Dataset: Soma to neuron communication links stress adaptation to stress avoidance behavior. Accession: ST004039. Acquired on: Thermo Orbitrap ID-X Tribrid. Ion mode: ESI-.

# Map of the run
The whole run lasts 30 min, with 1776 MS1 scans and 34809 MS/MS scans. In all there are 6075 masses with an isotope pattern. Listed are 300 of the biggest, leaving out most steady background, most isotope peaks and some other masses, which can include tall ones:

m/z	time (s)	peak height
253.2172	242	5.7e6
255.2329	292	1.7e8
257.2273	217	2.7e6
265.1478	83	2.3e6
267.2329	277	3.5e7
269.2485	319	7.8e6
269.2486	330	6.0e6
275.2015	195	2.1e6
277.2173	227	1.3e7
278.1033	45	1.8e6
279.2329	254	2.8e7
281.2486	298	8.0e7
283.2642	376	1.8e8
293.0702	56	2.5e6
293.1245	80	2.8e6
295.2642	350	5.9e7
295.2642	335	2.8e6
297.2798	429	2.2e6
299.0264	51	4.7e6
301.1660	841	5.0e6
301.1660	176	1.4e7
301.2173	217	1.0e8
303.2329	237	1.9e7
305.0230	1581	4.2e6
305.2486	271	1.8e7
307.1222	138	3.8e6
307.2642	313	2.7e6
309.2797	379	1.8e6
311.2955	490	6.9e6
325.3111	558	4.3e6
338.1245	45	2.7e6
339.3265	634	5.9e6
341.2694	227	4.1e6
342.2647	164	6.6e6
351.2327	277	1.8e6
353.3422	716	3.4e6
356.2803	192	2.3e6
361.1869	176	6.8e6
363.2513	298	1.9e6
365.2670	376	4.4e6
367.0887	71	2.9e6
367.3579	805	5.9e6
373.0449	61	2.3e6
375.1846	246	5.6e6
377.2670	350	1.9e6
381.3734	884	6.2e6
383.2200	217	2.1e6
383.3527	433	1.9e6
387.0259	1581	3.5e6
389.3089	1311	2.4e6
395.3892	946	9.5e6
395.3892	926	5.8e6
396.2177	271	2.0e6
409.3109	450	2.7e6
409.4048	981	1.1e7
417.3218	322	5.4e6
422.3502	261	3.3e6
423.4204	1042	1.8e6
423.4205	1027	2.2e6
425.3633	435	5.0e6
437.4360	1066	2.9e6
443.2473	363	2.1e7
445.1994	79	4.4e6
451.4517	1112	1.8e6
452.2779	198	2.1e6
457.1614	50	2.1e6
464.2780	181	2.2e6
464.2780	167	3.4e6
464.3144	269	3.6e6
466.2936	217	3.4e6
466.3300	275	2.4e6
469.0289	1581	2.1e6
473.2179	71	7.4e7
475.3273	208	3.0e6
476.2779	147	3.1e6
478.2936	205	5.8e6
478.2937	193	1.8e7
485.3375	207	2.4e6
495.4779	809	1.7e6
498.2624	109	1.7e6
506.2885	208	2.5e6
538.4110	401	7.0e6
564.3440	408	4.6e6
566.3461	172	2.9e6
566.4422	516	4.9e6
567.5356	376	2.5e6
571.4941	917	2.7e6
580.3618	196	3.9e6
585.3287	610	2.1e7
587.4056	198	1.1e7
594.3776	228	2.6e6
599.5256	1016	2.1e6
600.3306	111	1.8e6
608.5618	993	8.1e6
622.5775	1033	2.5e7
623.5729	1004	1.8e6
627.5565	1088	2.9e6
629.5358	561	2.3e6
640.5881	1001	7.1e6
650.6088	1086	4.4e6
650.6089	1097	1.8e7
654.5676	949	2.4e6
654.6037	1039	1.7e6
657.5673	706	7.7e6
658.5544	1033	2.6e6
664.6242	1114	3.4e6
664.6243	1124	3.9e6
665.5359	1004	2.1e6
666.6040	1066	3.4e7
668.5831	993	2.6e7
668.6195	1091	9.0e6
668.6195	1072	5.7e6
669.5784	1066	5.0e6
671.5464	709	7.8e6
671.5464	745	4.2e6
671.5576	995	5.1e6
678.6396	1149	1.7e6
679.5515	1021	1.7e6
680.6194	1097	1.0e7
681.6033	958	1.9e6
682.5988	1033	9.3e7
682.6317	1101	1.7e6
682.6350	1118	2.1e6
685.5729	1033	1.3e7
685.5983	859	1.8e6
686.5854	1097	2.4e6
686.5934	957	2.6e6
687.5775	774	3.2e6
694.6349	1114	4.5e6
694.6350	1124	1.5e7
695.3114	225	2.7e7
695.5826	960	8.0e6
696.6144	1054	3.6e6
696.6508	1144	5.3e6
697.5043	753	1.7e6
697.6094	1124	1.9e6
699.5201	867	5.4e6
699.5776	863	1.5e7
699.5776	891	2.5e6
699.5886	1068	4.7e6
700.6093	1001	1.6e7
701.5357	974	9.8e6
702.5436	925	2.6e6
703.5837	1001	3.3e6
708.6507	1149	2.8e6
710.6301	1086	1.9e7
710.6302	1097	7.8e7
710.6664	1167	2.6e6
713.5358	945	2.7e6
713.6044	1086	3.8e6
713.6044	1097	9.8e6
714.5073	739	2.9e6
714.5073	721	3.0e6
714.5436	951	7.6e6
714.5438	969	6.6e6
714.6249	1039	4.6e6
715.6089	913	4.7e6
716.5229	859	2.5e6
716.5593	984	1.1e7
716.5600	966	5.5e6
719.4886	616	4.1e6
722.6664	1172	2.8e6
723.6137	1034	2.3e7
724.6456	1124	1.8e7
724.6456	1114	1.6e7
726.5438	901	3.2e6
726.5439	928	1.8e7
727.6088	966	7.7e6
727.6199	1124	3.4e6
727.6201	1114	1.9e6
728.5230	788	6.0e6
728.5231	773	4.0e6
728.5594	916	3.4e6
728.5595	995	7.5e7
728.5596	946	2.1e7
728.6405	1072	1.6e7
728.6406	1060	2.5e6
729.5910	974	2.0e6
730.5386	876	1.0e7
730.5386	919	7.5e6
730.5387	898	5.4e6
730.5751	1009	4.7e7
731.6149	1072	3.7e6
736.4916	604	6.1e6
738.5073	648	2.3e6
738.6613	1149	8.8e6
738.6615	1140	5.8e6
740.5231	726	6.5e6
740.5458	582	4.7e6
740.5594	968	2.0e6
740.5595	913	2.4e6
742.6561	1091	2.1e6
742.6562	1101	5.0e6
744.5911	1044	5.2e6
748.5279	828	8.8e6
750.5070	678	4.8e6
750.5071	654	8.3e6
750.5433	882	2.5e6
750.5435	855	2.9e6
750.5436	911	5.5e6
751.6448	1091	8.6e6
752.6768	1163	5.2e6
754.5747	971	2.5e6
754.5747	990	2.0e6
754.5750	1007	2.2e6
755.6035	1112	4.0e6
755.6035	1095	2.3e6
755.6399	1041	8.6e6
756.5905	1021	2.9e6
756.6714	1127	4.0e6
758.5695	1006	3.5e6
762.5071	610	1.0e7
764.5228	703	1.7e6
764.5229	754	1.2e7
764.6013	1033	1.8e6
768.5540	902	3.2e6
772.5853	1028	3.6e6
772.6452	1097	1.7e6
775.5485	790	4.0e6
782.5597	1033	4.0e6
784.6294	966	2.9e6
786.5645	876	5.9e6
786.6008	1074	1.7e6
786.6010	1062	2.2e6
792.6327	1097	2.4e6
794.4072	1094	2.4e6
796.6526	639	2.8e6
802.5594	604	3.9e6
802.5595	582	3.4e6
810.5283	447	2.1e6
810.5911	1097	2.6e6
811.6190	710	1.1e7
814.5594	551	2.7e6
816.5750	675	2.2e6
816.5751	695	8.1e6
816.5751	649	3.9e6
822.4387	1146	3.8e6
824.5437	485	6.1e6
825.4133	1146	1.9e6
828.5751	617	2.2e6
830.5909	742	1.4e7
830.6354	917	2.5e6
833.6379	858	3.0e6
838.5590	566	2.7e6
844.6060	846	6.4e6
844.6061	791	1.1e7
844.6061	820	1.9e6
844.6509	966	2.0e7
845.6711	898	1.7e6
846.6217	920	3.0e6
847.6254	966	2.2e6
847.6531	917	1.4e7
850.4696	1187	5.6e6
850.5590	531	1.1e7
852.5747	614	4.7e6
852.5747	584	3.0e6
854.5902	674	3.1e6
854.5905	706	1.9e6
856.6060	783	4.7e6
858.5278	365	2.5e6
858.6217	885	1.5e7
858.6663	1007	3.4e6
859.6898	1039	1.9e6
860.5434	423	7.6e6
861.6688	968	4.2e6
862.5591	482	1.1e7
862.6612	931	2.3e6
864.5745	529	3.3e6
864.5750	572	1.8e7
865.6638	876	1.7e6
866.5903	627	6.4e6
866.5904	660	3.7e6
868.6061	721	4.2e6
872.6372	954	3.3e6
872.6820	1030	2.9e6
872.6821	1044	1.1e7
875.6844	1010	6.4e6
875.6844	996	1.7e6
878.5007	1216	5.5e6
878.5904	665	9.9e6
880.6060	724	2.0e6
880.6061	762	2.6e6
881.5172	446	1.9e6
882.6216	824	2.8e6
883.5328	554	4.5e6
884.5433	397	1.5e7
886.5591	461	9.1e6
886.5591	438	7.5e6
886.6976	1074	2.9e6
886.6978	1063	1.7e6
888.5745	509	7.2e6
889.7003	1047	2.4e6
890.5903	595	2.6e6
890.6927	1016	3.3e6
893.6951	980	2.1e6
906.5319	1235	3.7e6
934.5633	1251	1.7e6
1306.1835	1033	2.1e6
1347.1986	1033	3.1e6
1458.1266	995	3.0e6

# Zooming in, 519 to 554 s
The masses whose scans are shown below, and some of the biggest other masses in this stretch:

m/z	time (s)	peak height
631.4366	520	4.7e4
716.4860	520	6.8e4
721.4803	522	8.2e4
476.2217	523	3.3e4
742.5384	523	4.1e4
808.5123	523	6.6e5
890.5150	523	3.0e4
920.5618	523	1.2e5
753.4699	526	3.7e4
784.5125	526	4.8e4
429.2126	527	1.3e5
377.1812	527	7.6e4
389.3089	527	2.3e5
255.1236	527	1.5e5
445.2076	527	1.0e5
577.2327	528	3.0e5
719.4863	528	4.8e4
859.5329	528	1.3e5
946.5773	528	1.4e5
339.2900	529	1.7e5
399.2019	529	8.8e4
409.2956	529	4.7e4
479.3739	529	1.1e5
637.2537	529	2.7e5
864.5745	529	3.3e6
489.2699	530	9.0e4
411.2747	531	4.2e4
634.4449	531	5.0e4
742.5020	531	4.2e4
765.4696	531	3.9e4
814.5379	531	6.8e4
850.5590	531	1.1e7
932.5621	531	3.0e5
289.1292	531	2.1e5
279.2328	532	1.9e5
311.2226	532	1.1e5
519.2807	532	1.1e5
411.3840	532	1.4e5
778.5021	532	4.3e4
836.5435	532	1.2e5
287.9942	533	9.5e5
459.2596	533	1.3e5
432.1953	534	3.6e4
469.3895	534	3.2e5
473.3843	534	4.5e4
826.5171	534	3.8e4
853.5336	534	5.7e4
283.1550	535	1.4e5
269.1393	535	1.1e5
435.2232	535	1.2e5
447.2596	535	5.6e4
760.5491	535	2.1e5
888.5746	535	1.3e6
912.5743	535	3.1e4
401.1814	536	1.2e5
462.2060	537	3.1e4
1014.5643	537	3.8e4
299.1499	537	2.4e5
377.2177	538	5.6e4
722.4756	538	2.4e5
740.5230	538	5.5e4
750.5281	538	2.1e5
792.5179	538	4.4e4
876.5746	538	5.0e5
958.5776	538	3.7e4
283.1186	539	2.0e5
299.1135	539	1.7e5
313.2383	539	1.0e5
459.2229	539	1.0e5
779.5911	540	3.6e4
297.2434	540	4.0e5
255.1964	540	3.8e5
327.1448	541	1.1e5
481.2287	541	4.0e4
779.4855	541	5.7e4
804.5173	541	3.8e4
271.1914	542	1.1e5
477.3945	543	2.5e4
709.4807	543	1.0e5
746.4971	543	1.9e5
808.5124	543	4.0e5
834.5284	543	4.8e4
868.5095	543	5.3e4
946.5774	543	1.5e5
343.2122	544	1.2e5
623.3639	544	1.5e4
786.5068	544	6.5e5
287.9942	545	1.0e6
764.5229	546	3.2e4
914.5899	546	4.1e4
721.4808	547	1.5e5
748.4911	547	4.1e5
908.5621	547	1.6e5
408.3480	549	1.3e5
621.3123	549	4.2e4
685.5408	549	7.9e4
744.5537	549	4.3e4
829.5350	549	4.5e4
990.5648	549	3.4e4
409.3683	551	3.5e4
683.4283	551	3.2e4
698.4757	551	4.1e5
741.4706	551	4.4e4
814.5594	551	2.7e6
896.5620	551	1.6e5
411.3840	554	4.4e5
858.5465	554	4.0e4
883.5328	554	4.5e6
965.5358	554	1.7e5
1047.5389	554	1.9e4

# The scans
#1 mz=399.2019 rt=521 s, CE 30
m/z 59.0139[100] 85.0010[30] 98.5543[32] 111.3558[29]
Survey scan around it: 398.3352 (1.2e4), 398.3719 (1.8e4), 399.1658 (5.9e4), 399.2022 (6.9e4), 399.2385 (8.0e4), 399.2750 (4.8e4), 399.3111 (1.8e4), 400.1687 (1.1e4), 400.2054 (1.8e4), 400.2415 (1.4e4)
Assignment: Tentative composition C20H31O8-. This scan alone may not settle the call. The spectrum may be mixed.
Annotated peaks: 59.0139 = C2H3O2-

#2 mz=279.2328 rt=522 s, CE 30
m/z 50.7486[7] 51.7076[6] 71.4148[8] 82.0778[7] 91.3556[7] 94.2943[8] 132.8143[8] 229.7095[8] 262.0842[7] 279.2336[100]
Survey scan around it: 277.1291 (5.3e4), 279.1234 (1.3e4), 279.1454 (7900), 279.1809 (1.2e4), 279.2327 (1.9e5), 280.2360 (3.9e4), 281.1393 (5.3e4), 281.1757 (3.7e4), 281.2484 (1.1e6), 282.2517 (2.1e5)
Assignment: Tentative composition C18H31O2-. Another ion of the same compound would help confirm this.

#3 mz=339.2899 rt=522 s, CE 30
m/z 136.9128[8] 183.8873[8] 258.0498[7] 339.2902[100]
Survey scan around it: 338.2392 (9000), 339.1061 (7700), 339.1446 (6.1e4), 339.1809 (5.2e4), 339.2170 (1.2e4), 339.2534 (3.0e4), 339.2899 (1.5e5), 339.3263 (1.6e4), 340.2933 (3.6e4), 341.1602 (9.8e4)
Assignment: The ion is C21H39O3-. This scan alone may not settle the call. The spectrum may be mixed.

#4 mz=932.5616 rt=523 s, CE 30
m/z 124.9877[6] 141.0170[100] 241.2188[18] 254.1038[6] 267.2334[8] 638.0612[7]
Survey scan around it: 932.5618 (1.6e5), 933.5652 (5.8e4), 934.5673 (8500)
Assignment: Tentative composition C49H84NNaO12P-. Another ion of the same compound would help confirm this.
Annotated peaks: 267.2334 = C17H31O2-; 254.1038 = C12H16NO5-; 141.0170 = C4H6NaO4-

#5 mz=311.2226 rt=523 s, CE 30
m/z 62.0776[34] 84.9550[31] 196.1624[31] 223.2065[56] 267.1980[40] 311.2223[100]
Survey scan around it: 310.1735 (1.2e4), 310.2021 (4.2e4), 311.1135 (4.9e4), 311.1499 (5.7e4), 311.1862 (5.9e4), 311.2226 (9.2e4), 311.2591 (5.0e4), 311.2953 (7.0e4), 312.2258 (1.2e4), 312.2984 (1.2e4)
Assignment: Tentative composition C18H31O4-. May be an in-source fragment. The spectrum may be mixed.

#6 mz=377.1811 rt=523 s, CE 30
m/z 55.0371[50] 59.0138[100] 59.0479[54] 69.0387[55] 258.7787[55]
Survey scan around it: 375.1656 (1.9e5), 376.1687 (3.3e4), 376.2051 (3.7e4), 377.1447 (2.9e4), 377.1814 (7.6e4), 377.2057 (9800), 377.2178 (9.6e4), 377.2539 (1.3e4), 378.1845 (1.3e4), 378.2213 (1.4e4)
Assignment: Tentative composition C17H29O9-. Some main peaks are unassigned, so the spectrum may be mixed. The spectrum may be mixed.

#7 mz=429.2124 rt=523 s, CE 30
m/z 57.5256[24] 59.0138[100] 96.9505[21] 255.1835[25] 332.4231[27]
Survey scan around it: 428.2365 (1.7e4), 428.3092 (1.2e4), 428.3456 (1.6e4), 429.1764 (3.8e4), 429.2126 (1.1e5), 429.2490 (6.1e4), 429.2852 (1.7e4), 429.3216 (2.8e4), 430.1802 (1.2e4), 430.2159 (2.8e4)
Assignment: Tentative composition C21H33O9-. This scan alone may not settle the call. The spectrum may be mixed.
Annotated peaks: 59.0138 = C2H3O2-

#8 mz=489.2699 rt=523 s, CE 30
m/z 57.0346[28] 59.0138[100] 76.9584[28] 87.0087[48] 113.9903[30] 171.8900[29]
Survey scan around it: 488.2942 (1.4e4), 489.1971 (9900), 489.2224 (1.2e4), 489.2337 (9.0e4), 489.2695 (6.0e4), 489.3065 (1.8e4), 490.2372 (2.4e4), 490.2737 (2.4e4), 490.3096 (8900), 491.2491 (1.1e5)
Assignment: Tentative composition C24H41O10-. This scan alone may not settle the call. The spectrum may be mixed.
Annotated peaks: 87.0087 = C3H3O3-; 59.0138 = C2H3O2-; 57.0346 = C3H5O-

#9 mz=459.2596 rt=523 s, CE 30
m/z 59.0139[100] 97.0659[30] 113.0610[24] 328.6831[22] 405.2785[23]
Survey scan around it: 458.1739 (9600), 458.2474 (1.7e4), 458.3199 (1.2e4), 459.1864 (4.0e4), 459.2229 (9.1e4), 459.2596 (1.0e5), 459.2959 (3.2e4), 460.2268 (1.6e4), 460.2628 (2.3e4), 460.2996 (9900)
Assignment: Tentative composition C23H39O9-. The spectrum may be mixed.
Annotated peaks: 113.0610 = C6H9O2-; 97.0659 = C6H9O-; 59.0139 = C2H3O2-

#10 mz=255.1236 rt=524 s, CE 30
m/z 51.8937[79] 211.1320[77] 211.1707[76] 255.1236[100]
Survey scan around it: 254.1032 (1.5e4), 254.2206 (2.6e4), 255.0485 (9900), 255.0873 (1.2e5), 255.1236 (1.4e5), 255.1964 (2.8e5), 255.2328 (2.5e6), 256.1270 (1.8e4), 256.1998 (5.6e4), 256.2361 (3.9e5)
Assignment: The ion is C13H19O5-. This scan alone may not settle the call. The spectrum may be mixed.

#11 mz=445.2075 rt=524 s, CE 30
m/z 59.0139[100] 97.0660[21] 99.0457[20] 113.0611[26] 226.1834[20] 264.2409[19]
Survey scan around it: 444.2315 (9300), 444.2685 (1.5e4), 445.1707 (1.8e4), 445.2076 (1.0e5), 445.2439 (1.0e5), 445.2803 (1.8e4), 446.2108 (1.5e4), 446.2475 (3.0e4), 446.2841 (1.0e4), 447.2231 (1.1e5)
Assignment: Tentative composition C21H33O10-. The spectrum may be mixed.
Annotated peaks: 113.0611 = C6H9O2-; 99.0457 = C5H7O2-; 97.0660 = C6H9O-; 59.0139 = C2H3O2-

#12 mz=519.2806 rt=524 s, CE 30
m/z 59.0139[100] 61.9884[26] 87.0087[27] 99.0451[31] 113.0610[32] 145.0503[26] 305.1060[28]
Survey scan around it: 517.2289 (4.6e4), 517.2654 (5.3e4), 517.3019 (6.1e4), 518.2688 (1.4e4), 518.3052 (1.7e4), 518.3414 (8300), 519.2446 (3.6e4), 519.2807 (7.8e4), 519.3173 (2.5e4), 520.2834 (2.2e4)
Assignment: Tentative composition C25H43O11-. This scan alone may not settle the call.
Annotated peaks: 145.0503 = C6H9O4-; 113.0610 = C6H9O2-; 99.0451 = C5H7O2-; 87.0087 = C3H3O3-; 59.0139 = C2H3O2-

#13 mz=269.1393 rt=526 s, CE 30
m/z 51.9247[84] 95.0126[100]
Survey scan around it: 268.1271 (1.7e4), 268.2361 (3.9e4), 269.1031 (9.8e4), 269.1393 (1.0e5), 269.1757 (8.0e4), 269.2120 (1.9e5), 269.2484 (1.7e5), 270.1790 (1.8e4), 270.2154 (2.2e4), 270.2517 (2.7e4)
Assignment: Tentative composition C14H21O5-. This scan alone may not settle the call. The spectrum may be mixed.

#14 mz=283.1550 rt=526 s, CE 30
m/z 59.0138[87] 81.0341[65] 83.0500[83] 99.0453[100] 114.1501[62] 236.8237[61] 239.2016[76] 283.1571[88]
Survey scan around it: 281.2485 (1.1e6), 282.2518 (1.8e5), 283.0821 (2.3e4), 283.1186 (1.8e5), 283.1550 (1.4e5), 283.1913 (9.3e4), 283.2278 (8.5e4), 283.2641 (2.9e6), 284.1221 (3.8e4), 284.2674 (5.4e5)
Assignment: Tentative composition C15H23O5-. The spectrum may be mixed.
Annotated peaks: 283.1571 = precursor; 99.0453 = C5H7O2-; 83.0500 = C5H7O-; 81.0341 = C5H5O-; 59.0138 = C2H3O2-

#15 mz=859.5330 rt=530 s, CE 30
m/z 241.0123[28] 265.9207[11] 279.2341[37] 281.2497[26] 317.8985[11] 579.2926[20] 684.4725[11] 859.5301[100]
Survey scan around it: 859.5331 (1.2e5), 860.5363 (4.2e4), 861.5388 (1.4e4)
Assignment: PI 18:1_18:2, C45H81O13P, [M-H]-; phosphatidylinositol by its class-specific fragments. Double-bond positions are not determined.
Annotated peaks: 859.5301 = precursor; 684.4725 = C38H69O8P-•; 579.2926 = C27H48O11P-; 241.0123 = C6H10O8P-

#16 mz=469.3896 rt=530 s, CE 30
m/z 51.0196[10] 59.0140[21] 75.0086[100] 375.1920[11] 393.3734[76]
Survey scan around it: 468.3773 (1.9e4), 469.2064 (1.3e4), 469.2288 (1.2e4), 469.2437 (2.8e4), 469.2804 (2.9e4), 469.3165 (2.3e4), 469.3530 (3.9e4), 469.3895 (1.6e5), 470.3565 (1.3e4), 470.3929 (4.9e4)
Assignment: Precursor ion composition C28H53O5-; no structure assigned.
Annotated peaks: 393.3734 = C26H49O2- (loss of C2H4O3); 75.0086 = C2H3O3-; 59.0140 = C2H3O2-

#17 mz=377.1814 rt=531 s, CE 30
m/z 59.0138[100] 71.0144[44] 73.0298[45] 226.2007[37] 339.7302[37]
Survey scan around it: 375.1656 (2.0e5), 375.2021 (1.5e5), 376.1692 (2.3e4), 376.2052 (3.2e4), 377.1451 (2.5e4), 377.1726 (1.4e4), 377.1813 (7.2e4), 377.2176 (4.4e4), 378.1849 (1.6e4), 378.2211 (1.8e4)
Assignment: The ion is C17H29O9-.
Annotated peaks: 73.0298 = C3H5O2-; 71.0144 = C3H3O2-; 59.0138 = C2H3O2-

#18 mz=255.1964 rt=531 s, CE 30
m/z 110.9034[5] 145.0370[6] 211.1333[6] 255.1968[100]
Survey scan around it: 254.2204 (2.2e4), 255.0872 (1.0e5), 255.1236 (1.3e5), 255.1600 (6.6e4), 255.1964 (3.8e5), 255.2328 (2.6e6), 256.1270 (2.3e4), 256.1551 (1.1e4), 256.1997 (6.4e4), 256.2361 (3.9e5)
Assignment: Tentative composition C15H27O3-. The spectrum may be mixed.

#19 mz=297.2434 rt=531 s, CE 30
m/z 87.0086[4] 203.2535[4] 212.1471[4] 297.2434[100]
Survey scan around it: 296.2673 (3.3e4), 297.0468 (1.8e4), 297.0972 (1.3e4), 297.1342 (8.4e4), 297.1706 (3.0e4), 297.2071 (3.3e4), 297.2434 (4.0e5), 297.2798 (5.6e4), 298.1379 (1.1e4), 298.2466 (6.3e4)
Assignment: Tentative composition C18H33O3-. This scan alone may not settle the call.

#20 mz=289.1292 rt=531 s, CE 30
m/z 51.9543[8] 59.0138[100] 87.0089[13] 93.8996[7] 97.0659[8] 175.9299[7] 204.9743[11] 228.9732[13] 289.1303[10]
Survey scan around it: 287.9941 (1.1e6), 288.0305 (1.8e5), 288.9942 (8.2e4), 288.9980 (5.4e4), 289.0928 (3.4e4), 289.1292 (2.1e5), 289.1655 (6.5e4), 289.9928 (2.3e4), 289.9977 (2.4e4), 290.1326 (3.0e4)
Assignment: Tentative composition C13H21O7-. The spectrum may be mixed.
Annotated peaks: 289.1303 = precursor; 97.0659 = C6H9O-; 87.0089 = C3H3O3-; 59.0138 = C2H3O2-

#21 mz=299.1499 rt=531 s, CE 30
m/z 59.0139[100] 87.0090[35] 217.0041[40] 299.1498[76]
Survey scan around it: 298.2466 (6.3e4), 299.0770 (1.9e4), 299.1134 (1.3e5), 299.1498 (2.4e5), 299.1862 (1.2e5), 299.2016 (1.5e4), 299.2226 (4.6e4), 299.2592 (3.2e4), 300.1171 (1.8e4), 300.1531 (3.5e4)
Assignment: The ion is C15H23O6-. This scan alone may not settle the call. The spectrum may be mixed.
Annotated peaks: 299.1498 = precursor; 87.0090 = C3H3O3-; 59.0139 = C2H3O2-

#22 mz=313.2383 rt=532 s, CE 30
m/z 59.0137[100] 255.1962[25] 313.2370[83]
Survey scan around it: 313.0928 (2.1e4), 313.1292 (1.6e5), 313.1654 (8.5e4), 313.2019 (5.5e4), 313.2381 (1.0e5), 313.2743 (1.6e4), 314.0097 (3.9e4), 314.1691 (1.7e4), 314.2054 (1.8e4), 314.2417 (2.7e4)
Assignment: Tentative composition C18H33O4-. The spectrum may be mixed.
Annotated peaks: 313.2370 = precursor; 255.1962 = C15H27O3- (loss of C3H6O); 59.0137 = C2H3O2-

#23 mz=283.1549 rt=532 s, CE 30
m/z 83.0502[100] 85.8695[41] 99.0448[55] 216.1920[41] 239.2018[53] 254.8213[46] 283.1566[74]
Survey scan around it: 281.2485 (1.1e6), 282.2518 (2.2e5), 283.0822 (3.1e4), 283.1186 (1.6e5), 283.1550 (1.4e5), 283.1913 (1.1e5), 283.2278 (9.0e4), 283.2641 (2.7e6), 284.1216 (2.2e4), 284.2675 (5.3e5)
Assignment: Tentative composition C15H23O5-. The spectrum may be mixed.

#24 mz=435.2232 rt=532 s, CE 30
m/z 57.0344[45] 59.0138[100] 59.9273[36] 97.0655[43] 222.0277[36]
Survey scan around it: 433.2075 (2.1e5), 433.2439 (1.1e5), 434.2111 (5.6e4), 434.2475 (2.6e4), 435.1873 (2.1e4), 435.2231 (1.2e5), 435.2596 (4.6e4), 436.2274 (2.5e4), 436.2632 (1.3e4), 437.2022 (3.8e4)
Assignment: Tentative composition C20H35O10-.
Annotated peaks: 97.0655 = C6H9O-; 59.0138 = C2H3O2-; 57.0344 = C3H5O-

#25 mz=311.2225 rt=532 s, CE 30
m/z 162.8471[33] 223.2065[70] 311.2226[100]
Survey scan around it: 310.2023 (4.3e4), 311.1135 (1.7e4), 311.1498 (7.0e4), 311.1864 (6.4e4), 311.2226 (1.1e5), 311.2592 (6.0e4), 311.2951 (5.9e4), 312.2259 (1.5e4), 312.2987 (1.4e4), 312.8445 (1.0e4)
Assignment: Tentative composition C18H31O4-. This scan alone may not settle the call. The spectrum may be mixed.
Annotated peaks: 311.2226 = precursor; 223.2065 = C15H27O- (loss of C3H4O3)

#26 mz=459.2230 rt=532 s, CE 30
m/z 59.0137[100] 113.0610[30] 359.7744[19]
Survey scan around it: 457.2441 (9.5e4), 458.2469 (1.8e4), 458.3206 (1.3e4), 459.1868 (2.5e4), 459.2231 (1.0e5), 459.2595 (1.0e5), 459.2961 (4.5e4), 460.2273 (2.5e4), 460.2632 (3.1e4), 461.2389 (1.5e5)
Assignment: Tentative composition C22H35O10-. The spectrum may be mixed.
Annotated peaks: 113.0610 = C6H9O2-; 59.0137 = C2H3O2-

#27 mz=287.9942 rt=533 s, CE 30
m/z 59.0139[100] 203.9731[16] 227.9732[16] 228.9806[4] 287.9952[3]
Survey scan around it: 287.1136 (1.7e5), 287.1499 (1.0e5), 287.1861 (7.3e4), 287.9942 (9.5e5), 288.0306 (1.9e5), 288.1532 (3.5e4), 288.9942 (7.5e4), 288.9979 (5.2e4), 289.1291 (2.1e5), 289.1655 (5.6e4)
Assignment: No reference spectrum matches. Ranked ion formulas (unconfirmed): C8H8N3O5P2- 0.65; C6H11NO8PS- 0.21. If right, neutral C8H9N3O5P2, [M-H]-. Assuming C8H8N3O5P2-: assigned ions: 227.9732 C6H4N3O3P2-, 203.9731 C4H4N3O3P2-, 59.0139 C2H3O2-. Losses from the precursor: C2H4O2 to 227.9732.

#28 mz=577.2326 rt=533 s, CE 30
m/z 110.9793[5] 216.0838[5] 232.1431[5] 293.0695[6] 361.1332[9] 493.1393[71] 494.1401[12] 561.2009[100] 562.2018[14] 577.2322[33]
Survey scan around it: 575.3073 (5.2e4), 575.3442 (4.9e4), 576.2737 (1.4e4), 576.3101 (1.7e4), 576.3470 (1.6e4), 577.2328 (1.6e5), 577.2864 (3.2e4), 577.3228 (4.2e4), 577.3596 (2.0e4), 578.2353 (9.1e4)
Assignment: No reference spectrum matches. Ranked ion formulas (unconfirmed): C27H37N4O8S- 0.16.

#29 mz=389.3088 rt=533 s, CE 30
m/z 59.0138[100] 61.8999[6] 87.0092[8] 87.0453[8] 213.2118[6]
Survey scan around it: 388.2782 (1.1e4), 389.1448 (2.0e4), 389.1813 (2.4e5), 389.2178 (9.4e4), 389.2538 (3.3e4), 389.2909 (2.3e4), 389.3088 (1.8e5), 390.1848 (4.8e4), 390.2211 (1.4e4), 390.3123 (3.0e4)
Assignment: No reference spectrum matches. Ranked ion formulas (unconfirmed): C22H45O3S- 0.74. If right, neutral C22H46O3S, [M-H]-. Assuming C22H45O3S-: fragment formulas: 87.0453 C4H7O2-, 87.0092 C3H3O3-, 59.0138 C2H3O2-. The spectrum may be mixed.

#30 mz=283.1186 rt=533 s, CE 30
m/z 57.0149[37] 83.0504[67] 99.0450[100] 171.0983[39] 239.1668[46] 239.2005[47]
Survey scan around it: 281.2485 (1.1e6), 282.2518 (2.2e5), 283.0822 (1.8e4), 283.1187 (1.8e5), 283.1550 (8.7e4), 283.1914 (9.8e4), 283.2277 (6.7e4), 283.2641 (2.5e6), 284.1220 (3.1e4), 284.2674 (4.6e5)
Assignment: The ion is C14H19O6-. This scan alone may not settle the call. The spectrum may be mixed.

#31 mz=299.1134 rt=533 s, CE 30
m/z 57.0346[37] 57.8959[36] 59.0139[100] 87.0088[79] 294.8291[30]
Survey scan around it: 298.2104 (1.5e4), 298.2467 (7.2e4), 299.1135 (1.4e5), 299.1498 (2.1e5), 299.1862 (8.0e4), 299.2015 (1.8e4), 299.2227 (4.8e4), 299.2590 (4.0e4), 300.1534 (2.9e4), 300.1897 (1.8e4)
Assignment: Tentative composition C14H19O7-. The spectrum may be mixed.
Annotated peaks: 87.0088 = C3H3O3-; 59.0139 = C2H3O2-; 57.0346 = C3H5O-

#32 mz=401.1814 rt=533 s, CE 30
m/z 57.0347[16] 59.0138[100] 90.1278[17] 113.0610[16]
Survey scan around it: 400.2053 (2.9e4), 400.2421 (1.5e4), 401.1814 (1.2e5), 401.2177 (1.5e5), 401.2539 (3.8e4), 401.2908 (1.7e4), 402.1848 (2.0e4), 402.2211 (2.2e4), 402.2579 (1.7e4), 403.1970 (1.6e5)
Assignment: Tentative composition C19H29O9-. The spectrum may be mixed.
Annotated peaks: 113.0610 = C6H9O2-; 59.0138 = C2H3O2-; 57.0347 = C3H5O-

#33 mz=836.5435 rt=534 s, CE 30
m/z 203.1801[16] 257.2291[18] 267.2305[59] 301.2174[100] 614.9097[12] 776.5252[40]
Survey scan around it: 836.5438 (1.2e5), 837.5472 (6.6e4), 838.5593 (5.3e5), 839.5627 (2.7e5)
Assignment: Ion C46H79NO10P-, likely [M+HCOO]- of C45H78NO8P; structure open. Class: Glycerophospholipids.
Annotated peaks: 776.5252 = C44H75NO8P- (loss of C2H4O2); 301.2174 = C20H29O2-; 203.1801 = C15H23-

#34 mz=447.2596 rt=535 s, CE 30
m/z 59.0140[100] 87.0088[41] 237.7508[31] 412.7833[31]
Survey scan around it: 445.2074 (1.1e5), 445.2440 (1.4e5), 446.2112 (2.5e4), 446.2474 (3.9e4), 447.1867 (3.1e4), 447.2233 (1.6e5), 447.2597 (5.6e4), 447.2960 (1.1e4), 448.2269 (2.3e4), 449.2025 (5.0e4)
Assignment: Tentative composition C22H39O9-. Another ion of the same compound would help confirm this. The spectrum may be mixed.
Annotated peaks: 87.0088 = C3H3O3-; 59.0140 = C2H3O2-

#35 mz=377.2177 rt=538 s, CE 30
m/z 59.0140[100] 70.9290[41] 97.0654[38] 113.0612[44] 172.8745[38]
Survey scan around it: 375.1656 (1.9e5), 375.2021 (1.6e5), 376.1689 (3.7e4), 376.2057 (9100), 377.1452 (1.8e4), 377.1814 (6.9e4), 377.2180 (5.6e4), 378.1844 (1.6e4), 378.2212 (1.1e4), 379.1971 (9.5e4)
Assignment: The ion is C18H33O8-.
Annotated peaks: 113.0612 = C6H9O2-; 97.0654 = C6H9O-; 59.0140 = C2H3O2-

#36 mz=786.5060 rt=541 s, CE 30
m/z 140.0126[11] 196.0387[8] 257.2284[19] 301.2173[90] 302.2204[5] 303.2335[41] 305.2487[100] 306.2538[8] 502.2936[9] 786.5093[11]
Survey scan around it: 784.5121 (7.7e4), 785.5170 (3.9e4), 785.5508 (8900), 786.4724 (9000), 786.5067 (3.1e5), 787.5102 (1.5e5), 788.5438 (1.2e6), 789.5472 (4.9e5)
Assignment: PE 40:8, C45H74NO8P, [M-H]-; phosphatidylethanolamine by its class-specific fragments.
Annotated peaks: 786.5093 = precursor; 502.2936 = C25H45NO7P-; 305.2487 = C20H33O2-; 303.2335 = C20H31O2-; 301.2173 = C20H29O2-; 257.2284 = C19H29-; 196.0387 = C5H11NO5P-; 140.0126 = C2H7NO4P-

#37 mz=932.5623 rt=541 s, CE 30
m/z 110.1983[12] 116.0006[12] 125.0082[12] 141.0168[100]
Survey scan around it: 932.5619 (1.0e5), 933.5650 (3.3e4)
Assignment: Tentative composition C49H84NNaO12P-. Another ion of the same compound would help confirm this.
Annotated peaks: 141.0168 = C4H6NaO4-

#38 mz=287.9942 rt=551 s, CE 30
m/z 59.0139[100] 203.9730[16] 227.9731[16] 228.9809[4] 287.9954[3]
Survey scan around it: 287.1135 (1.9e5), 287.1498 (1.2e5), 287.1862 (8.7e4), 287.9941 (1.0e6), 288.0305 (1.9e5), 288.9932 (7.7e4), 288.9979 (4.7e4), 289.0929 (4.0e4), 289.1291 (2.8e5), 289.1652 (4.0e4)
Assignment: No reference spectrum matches. Ranked ion formulas (unconfirmed): C8H8N3O5P2- 0.69; C6H11NO8PS- 0.19. If right, neutral C8H9N3O5P2, [M-H]-. Assuming C8H8N3O5P2-: fragments: 227.9731 C6H4N3O3P2-, 203.9730 C4H4N3O3P2-, 59.0139 C2H3O2-. Losses from the precursor: C2H4O2 to 227.9731.

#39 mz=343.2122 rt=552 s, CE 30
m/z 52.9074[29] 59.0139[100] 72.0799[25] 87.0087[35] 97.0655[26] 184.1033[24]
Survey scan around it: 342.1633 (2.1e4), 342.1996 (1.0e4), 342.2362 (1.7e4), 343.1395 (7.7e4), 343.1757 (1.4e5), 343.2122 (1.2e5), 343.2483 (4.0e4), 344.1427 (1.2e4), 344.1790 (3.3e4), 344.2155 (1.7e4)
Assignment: The ion is C18H31O6-. This scan alone may not settle the call. The spectrum may be mixed.
Annotated peaks: 97.0655 = C6H9O-; 87.0087 = C3H3O3-; 59.0139 = C2H3O2-

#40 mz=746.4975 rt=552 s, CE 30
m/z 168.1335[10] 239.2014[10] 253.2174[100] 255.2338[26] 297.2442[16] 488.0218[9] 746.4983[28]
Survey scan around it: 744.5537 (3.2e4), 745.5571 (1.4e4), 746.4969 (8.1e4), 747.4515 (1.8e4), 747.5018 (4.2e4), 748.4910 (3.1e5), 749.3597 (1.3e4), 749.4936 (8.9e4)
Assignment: Ion C39H73NO10P-, likely [M-H]- of C39H74NO10P; structure open. Class: Glycerophospholipids.
Annotated peaks: 746.4983 = precursor; 297.2442 = C18H33O3-; 255.2338 = C16H31O2-; 253.2174 = C16H29O2-; 239.2014 = C15H27O2-

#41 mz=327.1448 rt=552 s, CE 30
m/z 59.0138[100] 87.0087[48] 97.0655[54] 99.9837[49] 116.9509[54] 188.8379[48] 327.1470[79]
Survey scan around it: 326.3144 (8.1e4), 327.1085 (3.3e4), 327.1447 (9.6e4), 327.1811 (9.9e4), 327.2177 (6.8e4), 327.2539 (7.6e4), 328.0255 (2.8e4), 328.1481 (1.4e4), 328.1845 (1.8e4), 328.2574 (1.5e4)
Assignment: Tentative composition C16H23O7-. The spectrum may be mixed.
Annotated peaks: 327.1470 = precursor; 97.0655 = C6H9O-; 87.0087 = C3H3O3-; 59.0138 = C2H3O2-

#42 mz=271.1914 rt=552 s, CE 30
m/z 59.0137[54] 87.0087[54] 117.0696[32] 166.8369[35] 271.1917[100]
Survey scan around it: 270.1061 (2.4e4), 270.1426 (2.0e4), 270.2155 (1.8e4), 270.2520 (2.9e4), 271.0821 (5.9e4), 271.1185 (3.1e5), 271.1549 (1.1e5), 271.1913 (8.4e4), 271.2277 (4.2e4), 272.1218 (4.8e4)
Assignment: Tentative composition C15H27O4-. The spectrum may be mixed.
Annotated peaks: 271.1917 = precursor; 87.0087 = C3H3O3-; 59.0137 = C2H3O2-

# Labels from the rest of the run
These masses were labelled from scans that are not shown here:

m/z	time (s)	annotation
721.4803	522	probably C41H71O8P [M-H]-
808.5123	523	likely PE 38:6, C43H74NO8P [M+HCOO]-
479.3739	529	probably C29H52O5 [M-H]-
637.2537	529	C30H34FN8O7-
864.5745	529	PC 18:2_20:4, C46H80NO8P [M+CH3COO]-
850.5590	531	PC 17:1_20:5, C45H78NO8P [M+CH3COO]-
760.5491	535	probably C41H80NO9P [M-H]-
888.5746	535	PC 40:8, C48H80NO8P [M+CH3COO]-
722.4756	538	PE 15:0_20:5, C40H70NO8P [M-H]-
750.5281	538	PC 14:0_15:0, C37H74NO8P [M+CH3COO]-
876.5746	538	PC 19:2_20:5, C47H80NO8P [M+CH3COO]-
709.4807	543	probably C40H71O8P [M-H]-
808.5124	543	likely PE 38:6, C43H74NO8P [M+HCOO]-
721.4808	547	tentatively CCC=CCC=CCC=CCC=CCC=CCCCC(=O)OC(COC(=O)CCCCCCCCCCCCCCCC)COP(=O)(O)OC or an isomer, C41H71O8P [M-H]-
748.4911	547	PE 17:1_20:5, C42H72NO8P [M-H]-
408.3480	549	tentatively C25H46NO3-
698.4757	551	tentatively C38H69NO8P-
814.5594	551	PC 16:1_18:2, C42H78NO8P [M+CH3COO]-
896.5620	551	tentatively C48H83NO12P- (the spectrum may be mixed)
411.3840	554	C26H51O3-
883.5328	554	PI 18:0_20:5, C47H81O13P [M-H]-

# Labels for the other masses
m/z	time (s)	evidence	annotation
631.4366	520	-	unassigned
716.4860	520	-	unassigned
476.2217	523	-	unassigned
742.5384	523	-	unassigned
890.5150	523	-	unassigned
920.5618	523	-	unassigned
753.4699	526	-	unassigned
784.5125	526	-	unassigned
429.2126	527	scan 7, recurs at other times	tentatively C21H33O9- (the spectrum may be mixed) (perhaps background, or a peak's tail)
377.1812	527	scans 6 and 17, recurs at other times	tentatively C17H29O9- (the spectrum may be mixed) (perhaps background, or a peak's tail)
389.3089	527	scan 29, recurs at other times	unassigned (perhaps background, or a peak's tail)
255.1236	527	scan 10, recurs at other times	probably C13H19O5- (the spectrum may be mixed) (perhaps background, or a peak's tail)
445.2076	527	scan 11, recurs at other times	tentatively C21H33O10- (the spectrum may be mixed) (perhaps background, or a peak's tail)
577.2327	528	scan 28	unassigned
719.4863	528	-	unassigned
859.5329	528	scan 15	PI 18:1_18:2, C45H81O13P [M-H]-
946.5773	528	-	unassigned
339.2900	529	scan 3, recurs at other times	probably C21H39O3- (the spectrum may be mixed) (perhaps background, or a peak's tail)
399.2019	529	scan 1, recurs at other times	tentatively C20H31O8- (the spectrum may be mixed) (perhaps background, or a peak's tail)
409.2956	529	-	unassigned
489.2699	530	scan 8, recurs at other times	tentatively C24H41O10- (the spectrum may be mixed) (perhaps background, or a peak's tail)
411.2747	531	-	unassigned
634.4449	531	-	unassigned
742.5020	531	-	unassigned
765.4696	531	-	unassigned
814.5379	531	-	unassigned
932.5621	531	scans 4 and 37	tentatively C49H84NNaO12P-
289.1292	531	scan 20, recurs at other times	tentatively C13H21O7- (the spectrum may be mixed) (perhaps background, or a peak's tail)
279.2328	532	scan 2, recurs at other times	tentatively C18H31O2- (perhaps background, or a peak's tail)
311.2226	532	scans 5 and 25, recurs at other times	tentatively C18H31O4- (the spectrum may be mixed) (perhaps background, or a peak's tail)
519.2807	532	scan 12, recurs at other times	tentatively C25H43O11- (perhaps background, or a peak's tail)
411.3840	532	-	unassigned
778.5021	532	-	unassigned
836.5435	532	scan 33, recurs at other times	probably C45H78NO8P [M+HCOO]- (perhaps background, or a peak's tail)
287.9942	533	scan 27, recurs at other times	unassigned (perhaps background, or a peak's tail)
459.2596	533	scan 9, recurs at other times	tentatively C23H39O9- (the spectrum may be mixed) (perhaps background, or a peak's tail)
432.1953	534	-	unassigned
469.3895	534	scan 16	C28H53O5-
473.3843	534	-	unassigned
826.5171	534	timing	probably [M+Cl]- of the molecule that gives 850.5590 (PC 17:1_20:5)
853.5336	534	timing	probably [M+NO3]- of the molecule that gives 850.5590 (PC 17:1_20:5)
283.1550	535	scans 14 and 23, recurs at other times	tentatively C15H23O5- (the spectrum may be mixed) (perhaps background, or a peak's tail)
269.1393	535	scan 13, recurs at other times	tentatively C14H21O5- (the spectrum may be mixed) (perhaps background, or a peak's tail)
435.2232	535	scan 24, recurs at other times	tentatively C20H35O10- (perhaps background, or a peak's tail)
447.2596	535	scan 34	tentatively C22H39O9- (the spectrum may be mixed)
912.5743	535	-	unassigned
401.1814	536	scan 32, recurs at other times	tentatively C19H29O9- (the spectrum may be mixed) (perhaps background, or a peak's tail)
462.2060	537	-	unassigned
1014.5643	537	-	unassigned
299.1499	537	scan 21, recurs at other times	probably C15H23O6- (the spectrum may be mixed) (perhaps background, or a peak's tail)
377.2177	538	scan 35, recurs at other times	C18H33O8- (perhaps background, or a peak's tail)
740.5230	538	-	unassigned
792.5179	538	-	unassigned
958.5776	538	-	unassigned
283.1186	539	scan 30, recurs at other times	probably C14H19O6- (the spectrum may be mixed) (perhaps background, or a peak's tail)
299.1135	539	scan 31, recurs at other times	tentatively C14H19O7- (the spectrum may be mixed) (perhaps background, or a peak's tail)
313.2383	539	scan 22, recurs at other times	tentatively C18H33O4- (the spectrum may be mixed) (perhaps background, or a peak's tail)
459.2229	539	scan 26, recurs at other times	tentatively C22H35O10- (the spectrum may be mixed) (perhaps background, or a peak's tail)
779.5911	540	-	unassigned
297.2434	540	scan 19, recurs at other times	tentatively C18H33O3- (perhaps background, or a peak's tail)
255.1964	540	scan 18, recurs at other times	tentatively C15H27O3- (the spectrum may be mixed) (perhaps background, or a peak's tail)
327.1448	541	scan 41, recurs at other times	tentatively C16H23O7- (the spectrum may be mixed) (perhaps background, or a peak's tail)
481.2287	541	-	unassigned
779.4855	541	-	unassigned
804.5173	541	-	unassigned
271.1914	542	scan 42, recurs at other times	tentatively C15H27O4- (the spectrum may be mixed) (perhaps background, or a peak's tail)
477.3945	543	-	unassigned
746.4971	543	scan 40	probably C39H74NO10P [M-H]-
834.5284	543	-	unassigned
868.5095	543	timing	probably [M-H+CH3COONa]- of the molecule that gives 786.5068 (PE 40:8)
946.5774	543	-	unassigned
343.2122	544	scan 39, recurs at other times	probably C18H31O6- (the spectrum may be mixed) (perhaps background, or a peak's tail)
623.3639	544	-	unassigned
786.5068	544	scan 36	PE 40:8, C45H74NO8P [M-H]-
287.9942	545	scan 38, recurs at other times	unassigned (perhaps background, or a peak's tail)
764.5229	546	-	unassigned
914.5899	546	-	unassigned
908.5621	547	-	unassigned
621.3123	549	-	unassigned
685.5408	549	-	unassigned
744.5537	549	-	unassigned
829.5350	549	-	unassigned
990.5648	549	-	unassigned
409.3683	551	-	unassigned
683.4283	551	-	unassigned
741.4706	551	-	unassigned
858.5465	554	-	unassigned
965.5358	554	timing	probably [M-H+CH3COONa]- of the molecule that gives 883.5328 (PI 18:0_20:5)
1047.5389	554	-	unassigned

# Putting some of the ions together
- At 531 s, 3 masses probably come from one molecule, PC 17:1_20:5 (C45H78NO8P): 850.5590 [M+CH3COO]-, 826.5171 [M+Cl]- and 853.5336 [M+NO3]-.
- At 544 s, 2 masses probably come from one molecule, PE 40:8 (C45H74NO8P): 786.5068 [M-H]- and 868.5095 [M-H+CH3COONa]-.
- At 554 s, 2 masses probably come from one molecule, PI 18:0_20:5 (C47H81O13P): 883.5328 [M-H]- and 965.5358 [M-H+CH3COONa]-.